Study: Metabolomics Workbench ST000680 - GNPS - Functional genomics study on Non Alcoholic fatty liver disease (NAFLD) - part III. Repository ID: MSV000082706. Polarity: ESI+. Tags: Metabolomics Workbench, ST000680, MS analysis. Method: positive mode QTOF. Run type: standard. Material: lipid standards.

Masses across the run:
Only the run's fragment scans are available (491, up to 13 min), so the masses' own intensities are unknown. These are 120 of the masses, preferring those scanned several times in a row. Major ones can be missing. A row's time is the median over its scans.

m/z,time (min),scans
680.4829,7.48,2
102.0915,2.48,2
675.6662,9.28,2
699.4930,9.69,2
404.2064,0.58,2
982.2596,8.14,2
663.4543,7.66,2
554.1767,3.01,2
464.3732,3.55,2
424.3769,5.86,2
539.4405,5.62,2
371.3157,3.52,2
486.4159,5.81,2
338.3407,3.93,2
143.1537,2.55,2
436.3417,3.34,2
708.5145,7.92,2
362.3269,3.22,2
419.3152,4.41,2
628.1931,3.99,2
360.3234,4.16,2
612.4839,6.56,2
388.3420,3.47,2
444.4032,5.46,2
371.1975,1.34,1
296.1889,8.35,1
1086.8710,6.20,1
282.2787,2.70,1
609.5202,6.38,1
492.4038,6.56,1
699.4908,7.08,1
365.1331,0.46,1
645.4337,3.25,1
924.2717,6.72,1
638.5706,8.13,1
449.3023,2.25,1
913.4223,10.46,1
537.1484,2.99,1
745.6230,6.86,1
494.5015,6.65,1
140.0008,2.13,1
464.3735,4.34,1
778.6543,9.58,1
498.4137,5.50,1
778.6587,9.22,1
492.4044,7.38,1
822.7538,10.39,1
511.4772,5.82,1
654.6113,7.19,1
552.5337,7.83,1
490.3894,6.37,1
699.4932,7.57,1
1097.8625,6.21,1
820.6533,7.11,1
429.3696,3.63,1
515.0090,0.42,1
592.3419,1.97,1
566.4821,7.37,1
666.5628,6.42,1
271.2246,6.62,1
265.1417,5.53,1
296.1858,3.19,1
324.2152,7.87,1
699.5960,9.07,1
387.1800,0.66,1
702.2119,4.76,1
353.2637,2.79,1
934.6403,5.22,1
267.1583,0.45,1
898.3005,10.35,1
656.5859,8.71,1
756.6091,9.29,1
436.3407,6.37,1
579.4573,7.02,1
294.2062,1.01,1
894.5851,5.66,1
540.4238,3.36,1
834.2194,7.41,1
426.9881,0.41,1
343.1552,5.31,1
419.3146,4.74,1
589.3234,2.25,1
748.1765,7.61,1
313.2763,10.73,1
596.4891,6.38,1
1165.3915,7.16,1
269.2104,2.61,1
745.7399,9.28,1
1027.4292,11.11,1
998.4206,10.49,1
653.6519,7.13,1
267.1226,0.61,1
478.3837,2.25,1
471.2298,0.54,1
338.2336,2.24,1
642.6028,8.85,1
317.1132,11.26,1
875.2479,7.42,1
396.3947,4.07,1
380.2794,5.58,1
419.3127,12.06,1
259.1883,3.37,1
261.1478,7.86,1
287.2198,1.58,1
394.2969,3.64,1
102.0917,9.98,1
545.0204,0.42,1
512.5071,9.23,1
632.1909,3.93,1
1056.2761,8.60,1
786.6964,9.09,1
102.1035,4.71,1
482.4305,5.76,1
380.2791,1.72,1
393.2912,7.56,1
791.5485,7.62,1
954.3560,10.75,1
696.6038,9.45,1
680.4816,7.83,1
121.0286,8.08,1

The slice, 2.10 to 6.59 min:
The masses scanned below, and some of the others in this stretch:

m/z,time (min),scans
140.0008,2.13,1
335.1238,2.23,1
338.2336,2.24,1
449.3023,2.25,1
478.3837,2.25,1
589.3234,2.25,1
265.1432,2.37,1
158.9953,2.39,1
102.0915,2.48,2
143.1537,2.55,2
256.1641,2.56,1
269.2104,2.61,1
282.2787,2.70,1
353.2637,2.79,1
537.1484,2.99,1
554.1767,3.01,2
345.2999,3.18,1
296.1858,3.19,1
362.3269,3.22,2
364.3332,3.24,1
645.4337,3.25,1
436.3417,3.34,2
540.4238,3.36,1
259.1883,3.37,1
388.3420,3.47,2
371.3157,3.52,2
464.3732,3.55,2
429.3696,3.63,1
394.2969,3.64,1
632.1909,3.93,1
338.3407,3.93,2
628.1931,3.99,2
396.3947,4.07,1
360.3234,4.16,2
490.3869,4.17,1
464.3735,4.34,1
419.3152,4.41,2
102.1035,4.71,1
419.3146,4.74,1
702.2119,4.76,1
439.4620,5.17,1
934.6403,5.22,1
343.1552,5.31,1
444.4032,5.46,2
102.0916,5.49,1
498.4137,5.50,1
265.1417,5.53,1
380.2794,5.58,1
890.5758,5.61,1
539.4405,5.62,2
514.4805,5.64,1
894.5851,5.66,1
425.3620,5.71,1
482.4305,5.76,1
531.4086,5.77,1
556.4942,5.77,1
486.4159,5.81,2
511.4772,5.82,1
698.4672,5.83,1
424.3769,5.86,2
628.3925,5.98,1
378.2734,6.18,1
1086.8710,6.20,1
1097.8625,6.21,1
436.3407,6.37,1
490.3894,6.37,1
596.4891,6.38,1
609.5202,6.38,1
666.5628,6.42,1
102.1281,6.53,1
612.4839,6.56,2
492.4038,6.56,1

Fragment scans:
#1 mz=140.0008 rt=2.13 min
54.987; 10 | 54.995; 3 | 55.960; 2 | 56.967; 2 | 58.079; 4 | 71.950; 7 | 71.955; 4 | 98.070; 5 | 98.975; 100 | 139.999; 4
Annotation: Likely inorganic or metal-containing ion. Confidence 0.80.

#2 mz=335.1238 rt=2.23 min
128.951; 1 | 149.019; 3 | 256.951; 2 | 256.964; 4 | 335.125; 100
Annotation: Tentative composition C19H20NaO4+. Another ion of the same compound would help confirm this.

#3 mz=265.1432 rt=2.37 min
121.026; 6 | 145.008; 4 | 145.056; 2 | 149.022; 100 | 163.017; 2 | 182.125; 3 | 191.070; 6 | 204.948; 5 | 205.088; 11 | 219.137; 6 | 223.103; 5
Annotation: Tentative composition C15H21O4+. This spectrum alone may not be enough to confirm it. Confidence 0.61.
Peaks: 149.022 = C8H5O3+ | 191.070 = C11H11O3+ loss of C4H10O | 219.137 = C14H19O2+ loss of CH2O2
Chance of each structure for C15H20O4 [M+H]+: 0.24 CCCCOC(=O)c1ccccc1C(=O)OCCC | 0.76 none of these

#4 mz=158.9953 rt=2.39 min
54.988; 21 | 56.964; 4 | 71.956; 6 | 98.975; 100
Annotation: Likely inorganic or metal-containing ion. Confidence 0.80.

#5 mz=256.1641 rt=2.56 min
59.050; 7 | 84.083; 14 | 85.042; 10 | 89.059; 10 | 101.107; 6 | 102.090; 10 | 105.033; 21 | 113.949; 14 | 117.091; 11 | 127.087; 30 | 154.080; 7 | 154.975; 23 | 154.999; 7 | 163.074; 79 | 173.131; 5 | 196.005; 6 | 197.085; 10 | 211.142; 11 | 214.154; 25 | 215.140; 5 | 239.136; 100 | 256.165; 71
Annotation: Neutral losses: NH3 to 239.136, C2H2O to 214.154, CH3NO to 211.142. By mass alone: 117.091 C6H13O2+, 101.107 C5H13N2+.

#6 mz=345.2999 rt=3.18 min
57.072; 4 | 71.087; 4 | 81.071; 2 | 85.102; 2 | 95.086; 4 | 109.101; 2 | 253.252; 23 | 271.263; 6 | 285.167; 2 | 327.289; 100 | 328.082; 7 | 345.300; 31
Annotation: The ion is C20H41O4+. Confidence 1.00.
Peaks: 253.252 = C17H33O+ loss of C3H8O3 | 271.263 = C17H35O2+ loss of C3H6O2 | 327.289 = C20H39O3+ loss of H2O | 345.300 = C20H41O4+ precursor

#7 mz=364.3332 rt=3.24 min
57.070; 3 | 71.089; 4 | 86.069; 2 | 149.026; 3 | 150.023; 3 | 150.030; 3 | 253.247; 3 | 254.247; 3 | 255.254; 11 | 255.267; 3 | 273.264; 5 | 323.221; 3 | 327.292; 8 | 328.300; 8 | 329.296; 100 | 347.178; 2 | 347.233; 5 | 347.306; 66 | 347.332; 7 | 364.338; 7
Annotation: Tentative composition C20H44NO4+. The selected precursor is its M+2 isotope peak.

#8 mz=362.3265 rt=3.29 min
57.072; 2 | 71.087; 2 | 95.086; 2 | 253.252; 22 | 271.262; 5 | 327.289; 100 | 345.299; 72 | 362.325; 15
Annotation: Likely the lipid MG 17:0 (C20H40O4, [M+NH4]+). Confidence 0.83.
Peaks: 253.252 = C17H33O+ | 271.262 = C17H35O2+ loss of C3H9NO2 | 327.289 = C20H39O3+ loss of H2O + NH3 | 345.299 = C20H41O4+ loss of NH3 | 362.325 = C20H44NO4+ precursor

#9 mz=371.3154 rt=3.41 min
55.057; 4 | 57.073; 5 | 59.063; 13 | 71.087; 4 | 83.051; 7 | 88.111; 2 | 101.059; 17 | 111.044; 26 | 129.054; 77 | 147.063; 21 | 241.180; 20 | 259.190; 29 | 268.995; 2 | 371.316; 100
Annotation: The ion is C22H43O4+. Another ion of the same compound would help confirm this. Confidence 0.95.
Peaks: 101.059 = C5H9O2+ | 111.044 = C6H7O2+ | 129.054 = C6H9O3+ | 241.180 = C14H25O3+ | 259.190 = C14H27O4+ | 371.316 = C22H43O4+ precursor

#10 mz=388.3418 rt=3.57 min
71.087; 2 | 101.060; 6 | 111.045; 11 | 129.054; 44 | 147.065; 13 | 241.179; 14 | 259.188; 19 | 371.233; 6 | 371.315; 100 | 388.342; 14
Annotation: The ion is C22H46NO4+. Confidence 1.00. Likely class: Fatty Acyls.
Peaks: 101.060 = C5H9O2+ | 111.045 = C6H7O2+ | 129.054 = C6H9O3+ | 147.065 = C6H11O4+ | 371.315 = C22H43O4+ loss of NH3 | 388.342 = C22H46NO4+ precursor

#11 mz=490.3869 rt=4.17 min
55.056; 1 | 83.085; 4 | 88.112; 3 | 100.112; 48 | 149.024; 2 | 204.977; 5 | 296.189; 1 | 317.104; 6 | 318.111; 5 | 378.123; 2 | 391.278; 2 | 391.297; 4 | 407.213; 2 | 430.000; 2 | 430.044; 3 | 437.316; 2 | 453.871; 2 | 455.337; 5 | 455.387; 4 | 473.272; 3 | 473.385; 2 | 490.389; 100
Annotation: By mass alone: 100.112 C6H14N+, 88.112 C5H14N+, 83.085 C6H11+.

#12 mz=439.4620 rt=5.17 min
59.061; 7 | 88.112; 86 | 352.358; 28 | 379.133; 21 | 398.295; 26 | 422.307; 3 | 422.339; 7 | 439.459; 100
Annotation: By mass alone: 88.112 C5H14N+, 59.061 C2H7N2+.

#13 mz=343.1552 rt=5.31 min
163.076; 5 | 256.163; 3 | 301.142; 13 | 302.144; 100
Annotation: Tentative composition C20H23O5+. Much of the strong signal is not assigned to this ion.

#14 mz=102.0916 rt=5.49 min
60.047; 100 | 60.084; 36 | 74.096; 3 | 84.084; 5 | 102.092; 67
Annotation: Tentative composition C5H12NO+.

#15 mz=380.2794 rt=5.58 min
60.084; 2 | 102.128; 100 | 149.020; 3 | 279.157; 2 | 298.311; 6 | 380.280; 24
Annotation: Candidate ion formulas, none certain: C22H38NO4+, score 0.70. Top candidate: [M+H]+ of C22H37NO4. By mass alone: 102.128 C6H16N+.

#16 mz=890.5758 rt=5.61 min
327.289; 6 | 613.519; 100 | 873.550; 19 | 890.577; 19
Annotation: Ion C46H85NO13P+, likely [M+NH4]+ of C46H81O13P; structure open. Confidence 0.99.
Peaks: 327.289 = C20H39O3+ | 613.519 = C40H69O4+ | 873.550 = C46H82O13P+ loss of NH3 | 890.577 = C46H85NO13P+ precursor

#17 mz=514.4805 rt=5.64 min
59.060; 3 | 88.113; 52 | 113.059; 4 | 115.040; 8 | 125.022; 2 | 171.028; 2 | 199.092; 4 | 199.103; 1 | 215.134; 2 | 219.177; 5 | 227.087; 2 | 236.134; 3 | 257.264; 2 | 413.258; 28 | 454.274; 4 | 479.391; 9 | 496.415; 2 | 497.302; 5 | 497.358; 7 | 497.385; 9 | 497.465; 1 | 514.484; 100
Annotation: By mass alone: 88.113 C5H14N+, 59.060 C2H7N2+.

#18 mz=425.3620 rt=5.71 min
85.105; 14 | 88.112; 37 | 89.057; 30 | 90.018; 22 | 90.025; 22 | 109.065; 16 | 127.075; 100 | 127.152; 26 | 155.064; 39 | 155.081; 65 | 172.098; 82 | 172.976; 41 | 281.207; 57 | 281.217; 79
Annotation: [M+H]+ of C26H48O4; a weak lead is DINCH, CC(C)CCCCCCOC(=O)C1CCCCC1C(=O)OCCCCCCC(C)C or something close to it.

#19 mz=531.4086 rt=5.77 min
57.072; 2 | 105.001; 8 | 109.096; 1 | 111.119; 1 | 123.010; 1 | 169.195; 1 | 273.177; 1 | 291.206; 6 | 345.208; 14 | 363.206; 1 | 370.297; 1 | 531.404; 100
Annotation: Tentative composition C30H59O5S+. This spectrum alone may not be enough to confirm it. Confidence 0.63.
Peaks: 105.001 = C3H5O2S+ | 169.195 = C12H25+ | 345.208 = C18H33O4S+ | 531.404 = C30H59O5S+ precursor
Chance of each structure for C30H58O5S [M+H]+: 0.08 Didodecyl 3,3'-sulphinylbispropionate, CCCCCCCCCCCCOC(=O)CC[S+]([O-])CCC(=O)OCCCCCCCCCCCC | 0.06 CCCCCCCCCCCCOC(=O)CCSCCC(=O)OCCCCCCC(O)CCCCC | 0.06 CCCCCCCCCCCCOC(=O)CCSCCC(=O)OCCCCCCCCCCCCO (in silico) | 0.80 none of these

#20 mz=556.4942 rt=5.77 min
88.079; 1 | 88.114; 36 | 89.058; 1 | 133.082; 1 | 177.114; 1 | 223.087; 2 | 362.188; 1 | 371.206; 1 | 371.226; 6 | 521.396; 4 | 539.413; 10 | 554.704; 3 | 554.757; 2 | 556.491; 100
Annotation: Tentative composition C33H66NO5+. This spectrum alone may not be enough to confirm it.

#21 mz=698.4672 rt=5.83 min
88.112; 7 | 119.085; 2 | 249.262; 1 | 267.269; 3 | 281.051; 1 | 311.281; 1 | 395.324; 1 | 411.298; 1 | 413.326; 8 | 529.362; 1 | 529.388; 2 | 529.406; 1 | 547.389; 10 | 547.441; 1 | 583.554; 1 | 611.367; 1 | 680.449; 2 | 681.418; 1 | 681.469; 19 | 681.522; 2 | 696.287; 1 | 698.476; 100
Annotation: By mass alone: 119.085 C9H11+, 88.112 C5H14N+.

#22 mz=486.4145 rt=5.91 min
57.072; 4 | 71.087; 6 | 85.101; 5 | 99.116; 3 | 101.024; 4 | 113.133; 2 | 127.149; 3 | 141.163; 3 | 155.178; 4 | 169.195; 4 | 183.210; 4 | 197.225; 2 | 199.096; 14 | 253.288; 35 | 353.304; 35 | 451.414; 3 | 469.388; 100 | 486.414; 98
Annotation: Ion C28H56NO5+, likely [M+NH4]+ of C28H52O5; structure open. Confidence 0.97.
Peaks: 85.101 = C6H13+ | 169.195 = C12H25+ | 183.210 = C13H27+ | 199.096 = C10H15O4+ | 253.288 = C18H37+ | 353.304 = C22H41O3+ | 469.388 = C28H53O5+ loss of NH3 | 486.414 = C28H56NO5+ precursor

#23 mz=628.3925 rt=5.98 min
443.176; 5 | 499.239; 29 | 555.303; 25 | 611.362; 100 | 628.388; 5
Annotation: Candidate ion formulas, none certain: C39H51FN3O3+, score 0.09.

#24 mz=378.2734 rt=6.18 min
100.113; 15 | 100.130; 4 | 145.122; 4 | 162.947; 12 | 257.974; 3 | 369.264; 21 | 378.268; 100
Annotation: By mass alone: 145.122 C8H17O2+, 100.113 C6H14N+.

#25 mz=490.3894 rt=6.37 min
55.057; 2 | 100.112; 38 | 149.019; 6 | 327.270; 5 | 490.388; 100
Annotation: The ion is C30H52NO4+. Confidence 0.95.
Peaks: 100.112 = C6H14N+ | 490.388 = C30H52NO4+ precursor
Chance of each structure for C30H51NO4 [M+H]+: 0.06 CC(CCC(=O)NC1CCCCC1)C1CCC2C3C(O)CC4CC(O)CCC4(C)C3CC(O)C12C | 0.04 CCOC(=O)C1CCC2C3CCC4CC(O)C(OCC)CC4(C)C3C(NC3CCCCC3)CC12C | 0.04 CC1CCCN(C(=O)CCC(C)C2CCC3C4C(O)CC5CC(O)CCC5(C)C4CC(O)C23C)C1 | 0.86 none of these

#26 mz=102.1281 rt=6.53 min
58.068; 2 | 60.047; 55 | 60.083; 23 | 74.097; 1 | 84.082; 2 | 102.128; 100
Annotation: Tentative composition C6H16N+.

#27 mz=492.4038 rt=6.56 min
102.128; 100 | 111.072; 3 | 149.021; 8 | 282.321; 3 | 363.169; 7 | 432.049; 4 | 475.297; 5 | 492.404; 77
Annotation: Candidate ion formulas, none certain: C30H54NO4+, score 0.34. By mass alone: 102.128 C6H16N+.

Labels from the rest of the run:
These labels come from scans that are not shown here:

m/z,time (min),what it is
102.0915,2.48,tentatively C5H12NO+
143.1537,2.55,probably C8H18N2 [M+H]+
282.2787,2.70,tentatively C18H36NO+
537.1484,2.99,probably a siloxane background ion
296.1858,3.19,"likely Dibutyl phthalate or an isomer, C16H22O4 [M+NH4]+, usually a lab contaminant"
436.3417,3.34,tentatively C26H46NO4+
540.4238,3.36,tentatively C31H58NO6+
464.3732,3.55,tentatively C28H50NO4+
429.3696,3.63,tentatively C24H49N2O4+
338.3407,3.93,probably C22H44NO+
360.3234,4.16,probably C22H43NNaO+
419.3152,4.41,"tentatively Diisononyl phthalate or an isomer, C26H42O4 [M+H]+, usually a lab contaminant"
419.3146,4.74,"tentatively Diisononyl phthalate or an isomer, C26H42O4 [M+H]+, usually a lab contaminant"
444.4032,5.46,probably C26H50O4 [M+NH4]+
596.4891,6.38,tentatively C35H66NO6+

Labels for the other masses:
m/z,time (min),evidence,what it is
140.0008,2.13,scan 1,probably an inorganic or metal-containing ion
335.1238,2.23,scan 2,tentatively C19H20NaO4+
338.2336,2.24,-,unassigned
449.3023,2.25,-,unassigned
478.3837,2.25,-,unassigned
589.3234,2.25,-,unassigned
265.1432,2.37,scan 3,tentatively C15H21O4+
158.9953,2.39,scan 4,probably an inorganic or metal-containing ion
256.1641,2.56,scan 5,unassigned
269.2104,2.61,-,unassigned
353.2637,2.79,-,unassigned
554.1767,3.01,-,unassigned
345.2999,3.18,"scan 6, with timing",probably [M+H]+ of the molecule that gives 362.3269 (likely MG 17:0)
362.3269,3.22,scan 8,"likely MG 17:0, C20H40O4 [M+NH4]+"
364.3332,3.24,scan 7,perhaps an isotope peak of C20H44NO4+
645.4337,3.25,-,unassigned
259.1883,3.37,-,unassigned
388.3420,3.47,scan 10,C22H46NO4+
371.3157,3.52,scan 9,probably C22H43O4+
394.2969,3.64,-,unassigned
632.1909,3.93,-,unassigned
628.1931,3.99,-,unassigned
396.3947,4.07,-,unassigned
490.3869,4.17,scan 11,unassigned
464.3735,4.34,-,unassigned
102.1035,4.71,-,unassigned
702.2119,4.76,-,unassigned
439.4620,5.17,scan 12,unassigned
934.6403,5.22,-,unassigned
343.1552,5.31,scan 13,tentatively C20H23O5+ (the spectrum may be mixed)
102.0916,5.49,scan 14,tentatively C5H12NO+
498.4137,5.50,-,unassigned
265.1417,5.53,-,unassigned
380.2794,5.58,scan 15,unassigned
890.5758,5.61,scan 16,probably C46H81O13P [M+NH4]+
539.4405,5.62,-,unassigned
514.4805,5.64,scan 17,unassigned
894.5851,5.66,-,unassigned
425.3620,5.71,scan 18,"tentatively DINCH or an isomer, C26H48O4 [M+H]+, usually a lab contaminant"
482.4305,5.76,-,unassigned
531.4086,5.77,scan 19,tentatively C30H59O5S+
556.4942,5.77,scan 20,tentatively C33H66NO5+
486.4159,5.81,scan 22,probably C28H52O5 [M+NH4]+
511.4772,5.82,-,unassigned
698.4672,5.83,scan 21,unassigned
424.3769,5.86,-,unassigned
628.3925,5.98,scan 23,unassigned
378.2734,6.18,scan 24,unassigned
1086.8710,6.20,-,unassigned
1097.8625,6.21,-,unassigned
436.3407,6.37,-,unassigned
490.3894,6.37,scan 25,C30H52NO4+
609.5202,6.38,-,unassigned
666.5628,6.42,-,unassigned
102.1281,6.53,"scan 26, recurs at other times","tentatively C6H16N+ (perhaps background, or a peak's tail)"
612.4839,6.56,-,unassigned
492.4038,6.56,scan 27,unassigned

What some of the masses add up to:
- At 3.22 min, 2 masses probably come from one molecule, likely MG 17:0 (C20H40O4): 362.3269 [M+NH4]+ and 345.2999 [M+H]+.